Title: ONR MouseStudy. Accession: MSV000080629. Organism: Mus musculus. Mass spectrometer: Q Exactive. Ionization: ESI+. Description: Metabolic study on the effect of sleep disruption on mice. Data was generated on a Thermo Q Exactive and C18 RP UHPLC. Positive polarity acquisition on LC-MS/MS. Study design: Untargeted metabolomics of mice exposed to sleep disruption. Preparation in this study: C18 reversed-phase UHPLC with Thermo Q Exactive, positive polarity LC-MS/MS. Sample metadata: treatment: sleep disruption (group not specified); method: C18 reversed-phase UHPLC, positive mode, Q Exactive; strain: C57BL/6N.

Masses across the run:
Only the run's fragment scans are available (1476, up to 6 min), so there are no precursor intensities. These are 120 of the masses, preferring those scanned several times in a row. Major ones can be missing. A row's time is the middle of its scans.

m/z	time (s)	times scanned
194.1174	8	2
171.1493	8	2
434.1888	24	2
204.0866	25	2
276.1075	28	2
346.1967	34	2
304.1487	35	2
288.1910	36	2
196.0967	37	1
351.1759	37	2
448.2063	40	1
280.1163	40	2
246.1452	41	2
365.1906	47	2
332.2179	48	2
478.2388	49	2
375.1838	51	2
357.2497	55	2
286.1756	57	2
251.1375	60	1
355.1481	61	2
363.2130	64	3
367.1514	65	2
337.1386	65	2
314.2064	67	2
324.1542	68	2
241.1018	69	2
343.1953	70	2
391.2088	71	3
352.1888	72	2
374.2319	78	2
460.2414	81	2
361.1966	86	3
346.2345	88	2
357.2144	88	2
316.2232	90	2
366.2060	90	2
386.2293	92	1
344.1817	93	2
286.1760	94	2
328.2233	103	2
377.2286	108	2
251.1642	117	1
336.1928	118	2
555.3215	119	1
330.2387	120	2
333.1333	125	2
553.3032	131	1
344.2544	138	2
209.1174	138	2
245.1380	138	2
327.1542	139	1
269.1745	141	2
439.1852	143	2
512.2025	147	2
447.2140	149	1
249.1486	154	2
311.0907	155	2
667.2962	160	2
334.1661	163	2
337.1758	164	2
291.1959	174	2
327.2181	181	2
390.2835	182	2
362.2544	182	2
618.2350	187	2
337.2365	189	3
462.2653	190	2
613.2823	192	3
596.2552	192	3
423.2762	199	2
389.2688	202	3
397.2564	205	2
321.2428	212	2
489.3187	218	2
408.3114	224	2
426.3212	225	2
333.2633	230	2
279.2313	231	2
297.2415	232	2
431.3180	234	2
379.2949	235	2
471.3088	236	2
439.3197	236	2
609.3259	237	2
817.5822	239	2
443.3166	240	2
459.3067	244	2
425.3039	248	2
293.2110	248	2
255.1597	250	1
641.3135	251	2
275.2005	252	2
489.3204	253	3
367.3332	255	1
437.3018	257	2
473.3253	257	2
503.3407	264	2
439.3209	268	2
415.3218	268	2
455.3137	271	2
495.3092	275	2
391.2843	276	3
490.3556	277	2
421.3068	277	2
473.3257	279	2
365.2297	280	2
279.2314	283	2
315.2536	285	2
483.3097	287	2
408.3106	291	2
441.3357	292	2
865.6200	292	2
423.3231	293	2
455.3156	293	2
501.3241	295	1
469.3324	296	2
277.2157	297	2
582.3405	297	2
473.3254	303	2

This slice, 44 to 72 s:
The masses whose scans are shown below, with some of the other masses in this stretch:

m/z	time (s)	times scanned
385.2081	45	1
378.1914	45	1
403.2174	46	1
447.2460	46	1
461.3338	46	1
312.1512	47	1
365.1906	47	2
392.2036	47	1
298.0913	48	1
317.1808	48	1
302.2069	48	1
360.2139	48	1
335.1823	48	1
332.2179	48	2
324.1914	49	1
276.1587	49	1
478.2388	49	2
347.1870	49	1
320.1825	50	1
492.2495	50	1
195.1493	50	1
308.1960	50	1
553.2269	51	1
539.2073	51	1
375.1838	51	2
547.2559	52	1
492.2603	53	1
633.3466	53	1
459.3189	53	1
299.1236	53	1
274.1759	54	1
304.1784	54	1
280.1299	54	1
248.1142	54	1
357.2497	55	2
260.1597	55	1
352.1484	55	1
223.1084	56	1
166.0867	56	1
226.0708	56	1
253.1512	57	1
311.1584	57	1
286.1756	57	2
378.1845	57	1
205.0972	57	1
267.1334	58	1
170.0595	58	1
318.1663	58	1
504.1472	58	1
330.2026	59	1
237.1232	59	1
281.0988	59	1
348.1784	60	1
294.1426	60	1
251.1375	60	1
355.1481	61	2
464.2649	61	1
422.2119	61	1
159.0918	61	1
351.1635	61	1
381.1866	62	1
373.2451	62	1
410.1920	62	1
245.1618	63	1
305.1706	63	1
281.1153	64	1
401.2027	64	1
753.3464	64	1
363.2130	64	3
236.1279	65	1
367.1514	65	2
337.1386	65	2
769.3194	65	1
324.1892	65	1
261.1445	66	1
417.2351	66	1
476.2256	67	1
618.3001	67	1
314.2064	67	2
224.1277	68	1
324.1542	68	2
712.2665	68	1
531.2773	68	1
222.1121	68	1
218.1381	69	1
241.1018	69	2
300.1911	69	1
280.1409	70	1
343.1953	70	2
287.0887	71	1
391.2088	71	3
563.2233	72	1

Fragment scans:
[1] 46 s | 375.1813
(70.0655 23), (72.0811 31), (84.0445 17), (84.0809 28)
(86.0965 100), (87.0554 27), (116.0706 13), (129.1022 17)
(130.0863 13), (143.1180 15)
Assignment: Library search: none. No confident formula. By mass alone: 116.0706 C5H10NO2+, 87.0554 C3H7N2O+, 86.0965 C5H12N+, 84.0809 C5H10N+, 84.0445 C4H6NO+, 72.0811 C4H10N+, 70.0655 C4H8N+.

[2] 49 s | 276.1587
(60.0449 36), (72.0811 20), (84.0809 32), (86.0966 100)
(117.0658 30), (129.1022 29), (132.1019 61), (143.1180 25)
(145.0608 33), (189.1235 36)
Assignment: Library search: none. No confident formula. By mass alone: 86.0966 C5H12N+, 84.0809 C5H10N+, 72.0811 C4H10N+, 60.0449 C2H6NO+.

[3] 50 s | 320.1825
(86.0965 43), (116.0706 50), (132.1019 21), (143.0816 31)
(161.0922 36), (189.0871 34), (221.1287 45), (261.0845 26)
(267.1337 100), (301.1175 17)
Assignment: Ion C13H26N3O6+, likely [M+H]+ of C13H25N3O6; structure open. Confidence 0.96. Likely class: Carboxylic acids and derivatives.
Peaks:
86.0965 C5H12N+
116.0706 C5H10NO2+
132.1019 C6H14NO2+
143.0816 C6H11N2O2+
161.0922 C6H13N2O3+
189.0871 C7H13N2O4+
221.1287 C12H17N2O2+
267.1337 C13H19N2O4+
Chance of each structure for C13H25N3O6 [M+H]+:
Ser-Thr-Ile, CCC(C)C(NC(=O)C(NC(=O)C(N)CO)C(C)O)C(=O)O 0.07
Ser-Thr-Leu, CC(C)CC(NC(=O)C(NC(=O)C(N)CO)C(C)O)C(=O)O 0.06
other 0.87

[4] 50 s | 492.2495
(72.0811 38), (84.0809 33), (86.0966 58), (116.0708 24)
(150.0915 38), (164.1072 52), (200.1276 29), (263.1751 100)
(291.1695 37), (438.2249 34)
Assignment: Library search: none. No confident formula. By mass alone: 164.1072 C10H14NO+, 150.0915 C9H12NO+, 116.0708 C5H10NO2+, 86.0966 C5H12N+, 84.0809 C5H10N+, 72.0811 C4H10N+.

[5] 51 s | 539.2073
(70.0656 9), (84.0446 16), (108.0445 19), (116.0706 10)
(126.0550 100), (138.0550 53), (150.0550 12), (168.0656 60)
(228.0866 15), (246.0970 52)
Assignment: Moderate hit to (DAG)(NAM)-None, O=C(O)C(C)OC1C(NC(C)=O)C(O)OC(CO)C1OC1OC(COC(C)=O)C(O)C(O)C1NC(C)=O; C21H34N2O14 as [M+H]+. The formula is firmer than the structure.
Peaks:
84.0446 C4H6NO+
108.0445 C6H6NO+
126.0550 C6H8NO2+
138.0550 C7H8NO2+
168.0656 C8H10NO3+
228.0866 C10H14NO5+
246.0970 C10H16NO6+

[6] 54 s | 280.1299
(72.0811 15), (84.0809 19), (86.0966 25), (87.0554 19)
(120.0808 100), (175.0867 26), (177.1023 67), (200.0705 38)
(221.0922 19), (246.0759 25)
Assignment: Level 3: C13H17N3O4 | [M+H]+ | asparaginyl-phenylalanine or isomer | NC(=O)CC(N)C(=O)NC(Cc1ccccc1)C(=O)O.
Peaks:
72.0811 C4H10N+
84.0809 C5H10N+
86.0966 C5H12N+
87.0554 C3H7N2O+
120.0808 C8H10N+
175.0867 C10H11N2O+
177.1023 C10H13N2O+
200.0705 C12H10NO2+
221.0922 C11H13N2O3+

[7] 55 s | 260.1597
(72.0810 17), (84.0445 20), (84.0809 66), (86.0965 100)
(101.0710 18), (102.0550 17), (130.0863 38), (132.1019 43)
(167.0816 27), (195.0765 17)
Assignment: Ion C11H22N3O4+, likely [M+H]+ of C11H21N3O4; structure open. Confidence 0.95.
Peaks:
72.0810 C4H10N+
84.0445 C4H6NO+
84.0809 C5H10N+
86.0965 C5H12N+
101.0710 C4H9N2O+
102.0550 C4H8NO2+
130.0863 C6H12NO2+
132.1019 C6H14NO2+
167.0816 C8H11N2O2+
Chance of each structure for C11H21N3O4 [M+H]+:
Ala-Gly-Ile, CCC(C)C(NC(=O)CNC(=O)C(C)N)C(=O)O 0.11
Ala-Gly-Leu, CC(C)CC(NC(=O)CNC(=O)C(C)N)C(=O)O 0.03
other 0.86

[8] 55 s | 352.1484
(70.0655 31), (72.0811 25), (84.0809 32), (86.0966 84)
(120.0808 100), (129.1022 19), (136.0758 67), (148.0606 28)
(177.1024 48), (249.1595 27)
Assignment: Ion C16H22N3O6+, likely [M+H]+ of C16H21N3O6; structure open. Confidence 0.98.
Peaks:
70.0655 C4H8N+
72.0811 C4H10N+
84.0809 C5H10N+
86.0966 C5H12N+
120.0808 C8H10N+
136.0758 C8H10NO+
148.0606 C5H10NO4+
177.1024 C10H13N2O+
249.1595 C14H21N2O2+
Chance of each structure for C16H21N3O6 [M+H]+:
Gly-Phe-Glu, NCC(=O)NC(Cc1ccccc1)C(=O)NC(CCC(=O)O)C(=O)O 0.06
Phe-Gly-Glu, NC(Cc1ccccc1)C(=O)NCC(=O)NC(CCC(=O)O)C(=O)O 0.05
other 0.89

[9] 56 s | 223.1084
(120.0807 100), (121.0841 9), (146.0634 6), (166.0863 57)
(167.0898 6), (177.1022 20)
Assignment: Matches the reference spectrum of Glycyl-L-phenylalanine. Formula C11H14N2O3, ion [M+H]+, structure NCC(=O)NC(Cc1ccccc1)C(=O)O.
Peaks:
120.0807 C8H10N+ phenylalanine immonium
166.0863 C9H12NO2+ (*NC(Cc1ccccc1)C(=O)O)
177.1022 C10H13N2O+

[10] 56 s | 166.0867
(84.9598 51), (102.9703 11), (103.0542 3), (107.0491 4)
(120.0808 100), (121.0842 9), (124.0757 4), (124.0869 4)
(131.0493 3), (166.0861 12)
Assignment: Ion formula C9H12NO2+; adduct and structure open. Possibly formed in the source. Confidence 1.00.
Peaks:
107.0491 C7H7O+
120.0808 C8H10N+
166.0861 C9H12NO2+ precursor

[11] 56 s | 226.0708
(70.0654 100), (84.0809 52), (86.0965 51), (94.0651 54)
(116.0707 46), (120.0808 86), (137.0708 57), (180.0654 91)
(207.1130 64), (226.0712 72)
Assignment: Ion C10H12NO5+, likely [M+H]+ of C10H11NO5; structure open. Confidence 0.91.
Peaks:
70.0654 C4H8N+
94.0651 C6H8N+
120.0808 C8H10N+
180.0654 C9H10NO3+
226.0712 C10H12NO5+ precursor

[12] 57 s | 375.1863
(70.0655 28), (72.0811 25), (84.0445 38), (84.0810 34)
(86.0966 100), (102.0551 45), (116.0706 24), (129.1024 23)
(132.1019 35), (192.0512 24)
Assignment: Ion C15H27N4O7+, likely [M+H]+ of C15H26N4O7; structure open. Confidence 0.95.
Peaks:
70.0655 C4H8N+
72.0811 C4H10N+
84.0445 C4H6NO+
84.0810 C5H10N+
86.0966 C5H12N+
102.0551 C4H8NO2+
116.0706 C5H10NO2+
132.1019 C6H14NO2+
192.0512 C6H10NO6+
Chance of each structure for C15H26N4O7 [M+H]+:
Asn-Glu-Ile, CCC(C)C(NC(=O)C(CCC(=O)O)NC(=O)C(N)CC(N)=O)C(=O)O 0.09
Asn-Glu-Leu, CC(C)CC(NC(=O)C(CCC(=O)O)NC(=O)C(N)CC(N)=O)C(=O)O 0.06
other 0.85

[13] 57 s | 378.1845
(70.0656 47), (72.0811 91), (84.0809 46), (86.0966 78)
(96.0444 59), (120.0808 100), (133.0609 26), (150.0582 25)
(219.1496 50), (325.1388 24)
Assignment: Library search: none. Ranked ion formulas (unconfirmed): C19H28N3O3S+, score 0.33. By mass alone: 120.0808 C8H10N+, 86.0966 C5H12N+, 84.0809 C5H10N+, 72.0811 C4H10N+, 70.0656 C4H8N+.

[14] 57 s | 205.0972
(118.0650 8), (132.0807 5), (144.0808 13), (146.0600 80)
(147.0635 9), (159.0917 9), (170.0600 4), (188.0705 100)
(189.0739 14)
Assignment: [M+H]+, C11H12N2O2, NC(Cc1c[nH]c2ccccc12)C(=O)O, Tryptophan [level 2] The spectrum does not separate it from O=C(O)CNCc1c[nH]c2ccccc12.
Peaks:
118.0650 C8H8N+
132.0807 C9H10N+
144.0808 C10H10N+
146.0600 C9H8NO+
159.0917 C10H11N2+
170.0600 C11H8NO+
188.0705 C11H10NO2+

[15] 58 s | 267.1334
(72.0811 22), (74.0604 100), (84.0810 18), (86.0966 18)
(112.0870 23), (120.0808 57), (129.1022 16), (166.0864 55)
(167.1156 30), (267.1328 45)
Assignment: Level 3: C13H18N2O4 | [M+H]+ | H-Thr-Phe-OH or isomer | CC(O)C(N)C(=O)NC(Cc1ccccc1)C(=O)O.
Peaks:
72.0811 C4H10N+
74.0604 C3H8NO+
84.0810 C5H10N+
86.0966 C5H12N+
120.0808 C8H10N+
166.0864 C9H12NO2+
267.1328 C13H19N2O4+ precursor

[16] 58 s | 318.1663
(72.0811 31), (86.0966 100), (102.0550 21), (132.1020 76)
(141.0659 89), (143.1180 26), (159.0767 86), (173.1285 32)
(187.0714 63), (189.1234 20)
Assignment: Ion C13H24N3O6+, likely [M+H]+ of C13H23N3O6; structure open. Confidence 1.00.
Peaks:
72.0811 C4H10N+
86.0966 C5H12N+
102.0550 C4H8NO2+
132.1020 C6H14NO2+
141.0659 C6H9N2O2+
143.1180 C7H15N2O+
159.0767 C6H11N2O3+
173.1285 C8H17N2O2+
187.0714 C7H11N2O4+
189.1234 C8H17N2O3+

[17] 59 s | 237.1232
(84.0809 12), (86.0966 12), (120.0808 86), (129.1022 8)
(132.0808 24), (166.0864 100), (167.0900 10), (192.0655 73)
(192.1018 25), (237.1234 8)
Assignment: Ion formula C12H17N2O3+; adduct and structure open. Confidence 1.00.
Peaks:
84.0809 C5H10N+
86.0966 C5H12N+
120.0808 C8H10N+
132.0808 C9H10N+
166.0864 C9H12NO2+
192.0655 C10H10NO3+
192.1018 C11H14NO2+
237.1234 C12H17N2O3+ precursor

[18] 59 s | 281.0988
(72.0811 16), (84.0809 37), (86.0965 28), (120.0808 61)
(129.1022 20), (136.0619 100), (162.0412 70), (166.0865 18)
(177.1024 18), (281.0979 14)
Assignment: Likely 3-hydroxy-2-(7H-purin-6-ylcarbamoylamino)butanoic acid, CC(O)C(NC(=O)Nc1ncnc2nc[nH]c12)C(=O)O (C10H12N6O4, [M+H]+). Confidence 0.74. Likely class: Carboxylic acids and derivatives.
Peaks:
72.0811 C4H10N+
84.0809 C5H10N+
136.0619 C5H6N5+ protonated adenine
162.0412 C6H4N5O+ (*C(=O)Nc1ncnc2nc[nH]c12)
281.0979 C10H13N6O4+ precursor
Chance of each structure for C10H12N6O4 [M+H]+:
3-hydroxy-2-(7H-purin-6-ylcarbamoylamino)butanoic acid, CC(O)C(NC(=O)Nc1ncnc2nc[nH]c12)C(=O)O 0.74
other 0.26

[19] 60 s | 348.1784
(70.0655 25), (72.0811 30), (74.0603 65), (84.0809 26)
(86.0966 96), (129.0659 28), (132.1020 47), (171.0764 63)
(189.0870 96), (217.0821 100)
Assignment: Ion C14H26N3O7+, likely [M+H]+ of C14H25N3O7; structure open. This scan alone may not settle the call. Confidence 0.75.
Peaks:
70.0655 C4H8N+
72.0811 C4H10N+
74.0603 C3H8NO+
84.0809 C5H10N+
86.0966 C5H12N+
129.0659 C5H9N2O2+
132.1020 C6H14NO2+
171.0764 C7H11N2O3+
189.0870 C7H13N2O4+
217.0821 C8H13N2O5+

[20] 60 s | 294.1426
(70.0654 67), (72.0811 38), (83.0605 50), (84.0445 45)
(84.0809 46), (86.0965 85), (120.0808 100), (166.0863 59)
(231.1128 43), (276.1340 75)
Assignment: Tentatively Gln-Phe, NC(=O)CCC(N)C(=O)NC(Cc1ccccc1)C(=O)O or a related isomer (C14H19N3O4, [M+H]+). Confidence 0.52.
Peaks:
70.0654 C4H8N+
72.0811 C4H10N+
83.0605 C4H7N2+
84.0445 C4H6NO+
84.0809 C5H10N+
86.0965 C5H12N+
120.0808 C8H10N+
166.0863 C9H12NO2+
231.1128 C13H15N2O2+
276.1340 C14H18N3O3+
Chance of each structure for C14H19N3O4 [M+H]+:
Gln-Phe, NC(=O)CCC(N)C(=O)NC(Cc1ccccc1)C(=O)O 0.42
Phe-Gln, NC(=O)CCC(NC(=O)C(N)Cc1ccccc1)C(=O)O 0.03
other 0.55

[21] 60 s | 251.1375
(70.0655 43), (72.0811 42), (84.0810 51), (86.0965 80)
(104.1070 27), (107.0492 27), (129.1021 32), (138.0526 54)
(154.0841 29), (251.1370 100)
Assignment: Ion C11H20N2NaO3+, likely [M+Na]+ of C11H20N2O3; structure open. This scan alone may not settle the call. Confidence 0.81.
Peaks:
70.0655 C4H8N+
72.0811 C4H10N+
84.0810 C5H10N+
86.0965 C5H12N+
104.1070 C5H14NO+
107.0492 C7H7O+
138.0526 C5H9NNaO2+
154.0841 C6H13NNaO2+
251.1370 C11H20N2NaO3+ precursor

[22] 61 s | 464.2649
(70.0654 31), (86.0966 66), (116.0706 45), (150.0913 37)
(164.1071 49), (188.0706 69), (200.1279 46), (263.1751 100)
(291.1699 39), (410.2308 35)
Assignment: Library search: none. No confident formula. By mass alone: 116.0706 C5H10NO2+, 86.0966 C5H12N+, 70.0654 C4H8N+.

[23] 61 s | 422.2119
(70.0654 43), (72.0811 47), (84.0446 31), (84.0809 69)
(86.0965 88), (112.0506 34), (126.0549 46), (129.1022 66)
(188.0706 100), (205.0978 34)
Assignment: Ion formula probably C17H32N3O9+. Another ion of the same compound would help confirm this. Confidence 0.69.
Peaks:
70.0654 C4H8N+
72.0811 C4H10N+
84.0446 C4H6NO+
84.0809 C5H10N+
86.0965 C5H12N+
112.0506 C4H6N3O+
126.0549 C6H8NO2+
188.0706 C11H10NO2+
205.0978 C11H13N2O2+

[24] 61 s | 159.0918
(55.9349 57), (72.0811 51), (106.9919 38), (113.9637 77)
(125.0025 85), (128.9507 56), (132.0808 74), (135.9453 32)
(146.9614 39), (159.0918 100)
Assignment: Ion formula probably C10H11N2+. Much of the strong signal is not assigned to this ion.

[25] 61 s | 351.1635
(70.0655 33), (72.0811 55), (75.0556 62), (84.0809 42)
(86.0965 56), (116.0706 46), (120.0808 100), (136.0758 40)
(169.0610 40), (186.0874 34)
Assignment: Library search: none. No confident formula. By mass alone: 136.0758 C8H10NO+, 120.0808 C8H10N+, 116.0706 C5H10NO2+, 86.0965 C5H12N+, 84.0809 C5H10N+, 75.0556 C2H7N2O+, 72.0811 C4H10N+, 70.0655 C4H8N+.

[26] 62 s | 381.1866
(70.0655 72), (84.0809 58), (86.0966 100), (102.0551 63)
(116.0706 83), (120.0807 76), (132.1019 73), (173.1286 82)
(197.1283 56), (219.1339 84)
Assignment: Ion C15H29N2O9+, likely [M+H]+ of C15H28N2O9; structure open. Confidence 0.96. Likely class: Carboxylic acids and derivatives.
Peaks:
70.0655 C4H8N+
84.0809 C5H10N+
86.0966 C5H12N+
102.0551 C4H8NO2+
116.0706 C5H10NO2+
120.0807 C8H10N+
132.1019 C6H14NO2+
173.1286 C8H17N2O2+
197.1283 C10H17N2O2+
219.1339 C9H19N2O4+

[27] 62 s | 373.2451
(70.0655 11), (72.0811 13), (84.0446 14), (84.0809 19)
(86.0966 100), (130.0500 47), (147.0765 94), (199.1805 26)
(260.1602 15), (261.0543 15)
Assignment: Tentatively Ile-Ile-Gln, CCC(C)C(N)C(=O)NC(C(=O)NC(CCC(N)=O)C(=O)O)C(C)CC or a related isomer (C17H32N4O5, [M+H]+). Confidence 0.52.
Peaks:
70.0655 C4H8N+
72.0811 C4H10N+
84.0446 C4H6NO+
84.0809 C5H10N+
86.0966 C5H12N+
130.0500 C5H8NO3+
147.0765 C5H11N2O3+
199.1805 C11H23N2O+
260.1602 C11H22N3O4+
Chance of each structure for C17H32N4O5 [M+H]+:
Ile-Ile-Gln, CCC(C)C(N)C(=O)NC(C(=O)NC(CCC(N)=O)C(=O)O)C(C)CC 0.12
Ile-Leu-Gln, CCC(C)C(N)C(=O)NC(CC(C)C)C(=O)NC(CCC(N)=O)C(=O)O 0.04
Leu-Leu-Gln, CC(C)CC(N)C(=O)NC(CC(C)C)C(=O)NC(CCC(N)=O)C(=O)O 0.03
other 0.81

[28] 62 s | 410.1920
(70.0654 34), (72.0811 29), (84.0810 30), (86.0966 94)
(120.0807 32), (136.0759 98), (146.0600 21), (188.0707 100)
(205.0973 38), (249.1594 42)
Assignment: Ion C19H28N3O7+, likely [M+H]+ of C19H27N3O7; structure open. Confidence 0.93. Likely class: Polypeptides.
Peaks:
70.0654 C4H8N+
72.0811 C4H10N+
84.0810 C5H10N+
86.0966 C5H12N+
120.0807 C8H10N+
136.0759 C8H10NO+
146.0600 C9H8NO+
188.0707 C11H10NO2+
205.0973 C11H13N2O2+
249.1594 C14H21N2O2+
Chance of each structure for C19H27N3O7 [M+H]+:
Leu-Tyr-Asp, CC(C)CC(N)C(=O)NC(Cc1ccc(O)cc1)C(=O)NC(CC(=O)O)C(=O)O 0.25
Ile-Tyr-Asp, CCC(C)C(N)C(=O)NC(Cc1ccc(O)cc1)C(=O)NC(CC(=O)O)C(=O)O 0.06
other 0.69

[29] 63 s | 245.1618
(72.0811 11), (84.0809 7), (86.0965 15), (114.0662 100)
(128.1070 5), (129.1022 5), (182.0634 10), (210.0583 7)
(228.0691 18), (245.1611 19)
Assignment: Ion C10H21N4O3+, likely [M+H]+ of C10H20N4O3; structure open. Confidence 0.98. Likely class: Carboxylic acids and derivatives.
Peaks:
72.0811 C4H10N+
84.0809 C5H10N+
86.0965 C5H12N+
114.0662 C4H8N3O+
128.1070 C7H14NO+
245.1611 C10H21N4O3+ precursor
Chance of each structure for C10H20N4O3 [M+H]+:
CCC(C)C(NC(=O)CN(C)C(=N)N)C(=O)O 0.16
CC(C)CC(NC(=O)CN(C)C(=N)N)C(=O)O 0.11
other 0.73

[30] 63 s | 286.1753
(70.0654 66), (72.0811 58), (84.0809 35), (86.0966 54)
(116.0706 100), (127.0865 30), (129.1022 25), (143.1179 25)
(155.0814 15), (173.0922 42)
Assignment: Ion C13H24N3O4+, likely [M+H]+ of C13H23N3O4; structure open. Confidence 0.90.
Peaks:
70.0654 C4H8N+
72.0811 C4H10N+
84.0809 C5H10N+
86.0966 C5H12N+
116.0706 C5H10NO2+
127.0865 C6H11N2O+
143.1179 C7H15N2O+
155.0814 C7H11N2O2+
173.0922 C7H13N2O3+
Chance of each structure for C13H23N3O4 [M+H]+:
Gly-Pro-Ile, CCC(C)C(NC(=O)C1CCCN1C(=O)CN)C(=O)O 0.14
Gly-Pro-Leu, CC(C)CC(NC(=O)C1CCCN1C(=O)CN)C(=O)O 0.10
other 0.76

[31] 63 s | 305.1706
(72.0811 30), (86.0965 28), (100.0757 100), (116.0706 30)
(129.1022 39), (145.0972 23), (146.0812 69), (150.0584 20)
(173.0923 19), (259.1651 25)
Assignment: Ion C13H25N2O6+, likely [M+H]+ of C13H24N2O6; structure open. Confidence 0.95.
Peaks:
72.0811 C4H10N+
86.0965 C5H12N+
100.0757 C5H10NO+
116.0706 C5H10NO2+
145.0972 C6H13N2O2+
146.0812 C6H12NO3+
173.0923 C7H13N2O3+
259.1651 C12H23N2O4+
Chance of each structure for C13H24N2O6 [M+H]+:
CCC(C)C(NC(=O)C(NC(C)C(=O)O)C(C)O)C(=O)O (in silico) 0.05
CCC(C)C(NC(=O)C(C)NC(C(=O)O)C(C)O)C(=O)O (in silico) 0.05
other 0.90

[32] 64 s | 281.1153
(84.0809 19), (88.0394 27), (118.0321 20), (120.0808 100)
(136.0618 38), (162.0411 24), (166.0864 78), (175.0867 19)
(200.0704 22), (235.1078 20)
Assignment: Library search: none. No confident formula. By mass alone: 120.0808 C8H10N+, 88.0394 C3H6NO2+, 84.0809 C5H10N+.

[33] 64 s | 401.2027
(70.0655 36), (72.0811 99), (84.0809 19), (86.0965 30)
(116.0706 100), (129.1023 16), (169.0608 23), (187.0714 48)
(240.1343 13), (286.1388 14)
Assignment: Ion C17H29N4O7+, likely [M+H]+ of C17H28N4O7; structure open. Confidence 0.93.
Peaks:
70.0655 C4H8N+
72.0811 C4H10N+
84.0809 C5H10N+
86.0965 C5H12N+
116.0706 C5H10NO2+
169.0608 C7H9N2O3+
187.0714 C7H11N2O4+
240.1343 C11H18N3O3+
286.1388 C12H20N3O5+
Chance of each structure for C17H28N4O7 [M+H]+:
CC(C)C(NC(=O)CNC(=O)C(N)CCC(=O)O)C(=O)N1CCCC1C(=O)O (in silico) 0.16
other 0.84

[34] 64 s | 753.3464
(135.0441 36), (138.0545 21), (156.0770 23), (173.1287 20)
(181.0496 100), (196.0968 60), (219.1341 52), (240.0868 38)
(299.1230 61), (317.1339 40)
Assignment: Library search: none. No confident formula.

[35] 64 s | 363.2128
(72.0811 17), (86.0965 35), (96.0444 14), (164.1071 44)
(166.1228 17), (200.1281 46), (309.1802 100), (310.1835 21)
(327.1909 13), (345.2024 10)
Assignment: Ion C16H31N2O7+, likely [M+H]+ of C16H30N2O7; structure open. Confidence 0.98.
Peaks:
72.0811 C4H10N+
86.0965 C5H12N+
96.0444 C5H6NO+
164.1071 C10H14NO+
166.1228 C10H16NO+
200.1281 C10H18NO3+
309.1802 C16H25N2O4+
327.1909 C16H27N2O5+
345.2024 C16H29N2O6+

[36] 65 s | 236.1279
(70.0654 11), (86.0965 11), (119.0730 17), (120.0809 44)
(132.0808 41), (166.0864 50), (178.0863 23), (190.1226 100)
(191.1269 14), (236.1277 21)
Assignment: Ion C13H18NO3+, likely [M+H]+ of C13H17NO3; structure open. Confidence 0.97.
Peaks:
70.0654 C4H8N+
86.0965 C5H12N+
119.0730 C8H9N+•
120.0809 C8H10N+
132.0808 C9H10N+
166.0864 C9H12NO2+
178.0863 C10H12NO2+
190.1226 C12H16NO+
236.1277 C13H18NO3+ precursor
Chance of each structure for C13H17NO3 [M+H]+:
2-(2-methylpropanoylamino)-3-phenylpropanoic acid, CC(C)C(=O)NC(Cc1ccccc1)C(=O)O 0.08
CC(=O)C(C)NC(Cc1ccccc1)C(=O)O (in silico) 0.06
Phe-C4:0, CCCC(=O)NC(Cc1ccccc1)C(=O)O 0.05
other 0.81

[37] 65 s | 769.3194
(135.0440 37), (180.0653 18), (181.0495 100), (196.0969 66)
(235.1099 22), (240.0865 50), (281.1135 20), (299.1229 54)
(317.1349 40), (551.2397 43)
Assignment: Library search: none. No confident formula.

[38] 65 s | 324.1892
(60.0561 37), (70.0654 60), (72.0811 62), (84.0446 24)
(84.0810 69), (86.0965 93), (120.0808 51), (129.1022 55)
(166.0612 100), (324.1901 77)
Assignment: Ion C14H27N3NaO4+, likely [M+Na]+ of C14H27N3O4; structure open. Another ion of the same compound would help confirm this. Confidence 0.91.
Peaks:
70.0654 C4H8N+
72.0811 C4H10N+
84.0446 C4H6NO+
84.0810 C5H10N+
86.0965 C5H12N+
120.0808 C8H10N+
166.0612 C7H8N3O2+
324.1901 C14H27N3NaO4+ precursor

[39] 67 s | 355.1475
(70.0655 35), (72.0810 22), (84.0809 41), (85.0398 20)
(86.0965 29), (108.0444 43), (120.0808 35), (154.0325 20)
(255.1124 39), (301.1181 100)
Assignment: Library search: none. No confident formula. By mass alone: 120.0808 C8H10N+, 86.0965 C5H12N+, 85.0398 C3H5N2O+, 84.0809 C5H10N+, 72.0810 C4H10N+, 70.0655 C4H8N+.

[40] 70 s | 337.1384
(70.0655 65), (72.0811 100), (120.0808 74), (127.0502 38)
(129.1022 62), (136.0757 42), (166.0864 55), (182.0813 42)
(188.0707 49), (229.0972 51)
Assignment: Ion C16H21N2O6+, likely [M+H]+ of C16H20N2O6; structure open. Confidence 0.93.
Peaks:
70.0655 C4H8N+
72.0811 C4H10N+
120.0808 C8H10N+
127.0502 C5H7N2O2+
136.0757 C8H10NO+
166.0864 C9H12NO2+
182.0813 C9H12NO3+
188.0707 C11H10NO2+
229.0972 C13H13N2O2+

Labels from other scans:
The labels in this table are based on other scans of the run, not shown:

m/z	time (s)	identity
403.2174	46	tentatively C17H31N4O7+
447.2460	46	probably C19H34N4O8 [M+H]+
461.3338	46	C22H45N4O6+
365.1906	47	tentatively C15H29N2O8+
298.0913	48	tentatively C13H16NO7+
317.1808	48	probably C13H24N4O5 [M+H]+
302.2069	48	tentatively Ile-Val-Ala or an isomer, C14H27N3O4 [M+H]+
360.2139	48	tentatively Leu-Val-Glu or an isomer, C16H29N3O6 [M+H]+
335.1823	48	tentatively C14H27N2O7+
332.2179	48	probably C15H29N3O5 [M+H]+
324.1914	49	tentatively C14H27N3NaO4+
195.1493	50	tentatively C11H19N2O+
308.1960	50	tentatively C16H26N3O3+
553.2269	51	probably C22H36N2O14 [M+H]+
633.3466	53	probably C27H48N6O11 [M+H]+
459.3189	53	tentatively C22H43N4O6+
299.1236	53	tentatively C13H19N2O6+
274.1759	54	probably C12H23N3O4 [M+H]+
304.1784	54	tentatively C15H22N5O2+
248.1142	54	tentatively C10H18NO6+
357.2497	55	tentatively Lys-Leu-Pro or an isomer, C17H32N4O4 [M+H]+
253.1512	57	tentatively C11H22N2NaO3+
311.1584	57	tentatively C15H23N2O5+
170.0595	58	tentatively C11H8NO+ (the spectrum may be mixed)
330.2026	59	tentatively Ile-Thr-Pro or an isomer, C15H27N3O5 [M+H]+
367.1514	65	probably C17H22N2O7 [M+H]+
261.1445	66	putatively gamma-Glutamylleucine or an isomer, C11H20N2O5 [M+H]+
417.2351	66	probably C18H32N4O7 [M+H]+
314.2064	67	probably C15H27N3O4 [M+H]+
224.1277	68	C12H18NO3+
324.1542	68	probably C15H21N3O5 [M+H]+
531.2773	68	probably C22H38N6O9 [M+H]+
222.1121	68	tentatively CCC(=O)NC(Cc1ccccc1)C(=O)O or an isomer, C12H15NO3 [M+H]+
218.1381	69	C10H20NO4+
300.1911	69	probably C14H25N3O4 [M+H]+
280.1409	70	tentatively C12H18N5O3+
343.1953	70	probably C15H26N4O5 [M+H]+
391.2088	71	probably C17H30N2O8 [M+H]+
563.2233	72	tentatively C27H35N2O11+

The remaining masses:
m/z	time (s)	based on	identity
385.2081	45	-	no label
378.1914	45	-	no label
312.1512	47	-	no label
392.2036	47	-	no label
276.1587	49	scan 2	no label
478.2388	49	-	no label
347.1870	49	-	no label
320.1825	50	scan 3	probably C13H25N3O6 [M+H]+
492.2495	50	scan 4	no label
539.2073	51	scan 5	tentatively (DAG)(NAM)-None or an isomer, C21H34N2O14 [M+H]+
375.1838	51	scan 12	probably C15H26N4O7 [M+H]+
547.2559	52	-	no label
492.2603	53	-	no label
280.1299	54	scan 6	tentatively asparaginyl-phenylalanine or an isomer, C13H17N3O4 [M+H]+
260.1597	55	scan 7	probably C11H21N3O4 [M+H]+
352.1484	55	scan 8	probably C16H21N3O6 [M+H]+
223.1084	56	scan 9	putatively Glycyl-L-phenylalanine, C11H14N2O3 [M+H]+
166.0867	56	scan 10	C9H12NO2+
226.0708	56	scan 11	probably C10H11NO5 [M+H]+
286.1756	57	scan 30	probably C13H23N3O4 [M+H]+
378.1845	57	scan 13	no label
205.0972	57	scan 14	putatively Tryptophan or an isomer, C11H12N2O2 [M+H]+
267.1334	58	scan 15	tentatively H-Thr-Phe-OH or an isomer, C13H18N2O4 [M+H]+
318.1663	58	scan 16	probably C13H23N3O6 [M+H]+
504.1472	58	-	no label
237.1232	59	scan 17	C12H17N2O3+
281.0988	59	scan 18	likely 3-hydroxy-2-(7H-purin-6-ylcarbamoylamino)butanoic acid, C10H12N6O4 [M+H]+
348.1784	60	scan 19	probably C14H25N3O7 [M+H]+
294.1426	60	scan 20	tentatively Gln-Phe or an isomer, C14H19N3O4 [M+H]+
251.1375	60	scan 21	probably C11H20N2O3 [M+Na]+
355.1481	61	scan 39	no label
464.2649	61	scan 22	no label
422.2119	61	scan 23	tentatively C17H32N3O9+
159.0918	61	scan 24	tentatively C10H11N2+ (the spectrum may be mixed)
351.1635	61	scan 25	no label
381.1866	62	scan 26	probably C15H28N2O9 [M+H]+
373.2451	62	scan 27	tentatively Ile-Ile-Gln or an isomer, C17H32N4O5 [M+H]+
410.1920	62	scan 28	probably C19H27N3O7 [M+H]+
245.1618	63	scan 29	probably C10H20N4O3 [M+H]+
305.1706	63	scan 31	probably C13H24N2O6 [M+H]+
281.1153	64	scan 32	no label
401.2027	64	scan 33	probably C17H28N4O7 [M+H]+
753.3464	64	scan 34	no label
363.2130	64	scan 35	probably C16H30N2O7 [M+H]+
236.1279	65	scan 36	probably C13H17NO3 [M+H]+
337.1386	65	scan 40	probably C16H20N2O6 [M+H]+
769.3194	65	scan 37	no label
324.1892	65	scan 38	probably C14H27N3O4 [M+Na]+
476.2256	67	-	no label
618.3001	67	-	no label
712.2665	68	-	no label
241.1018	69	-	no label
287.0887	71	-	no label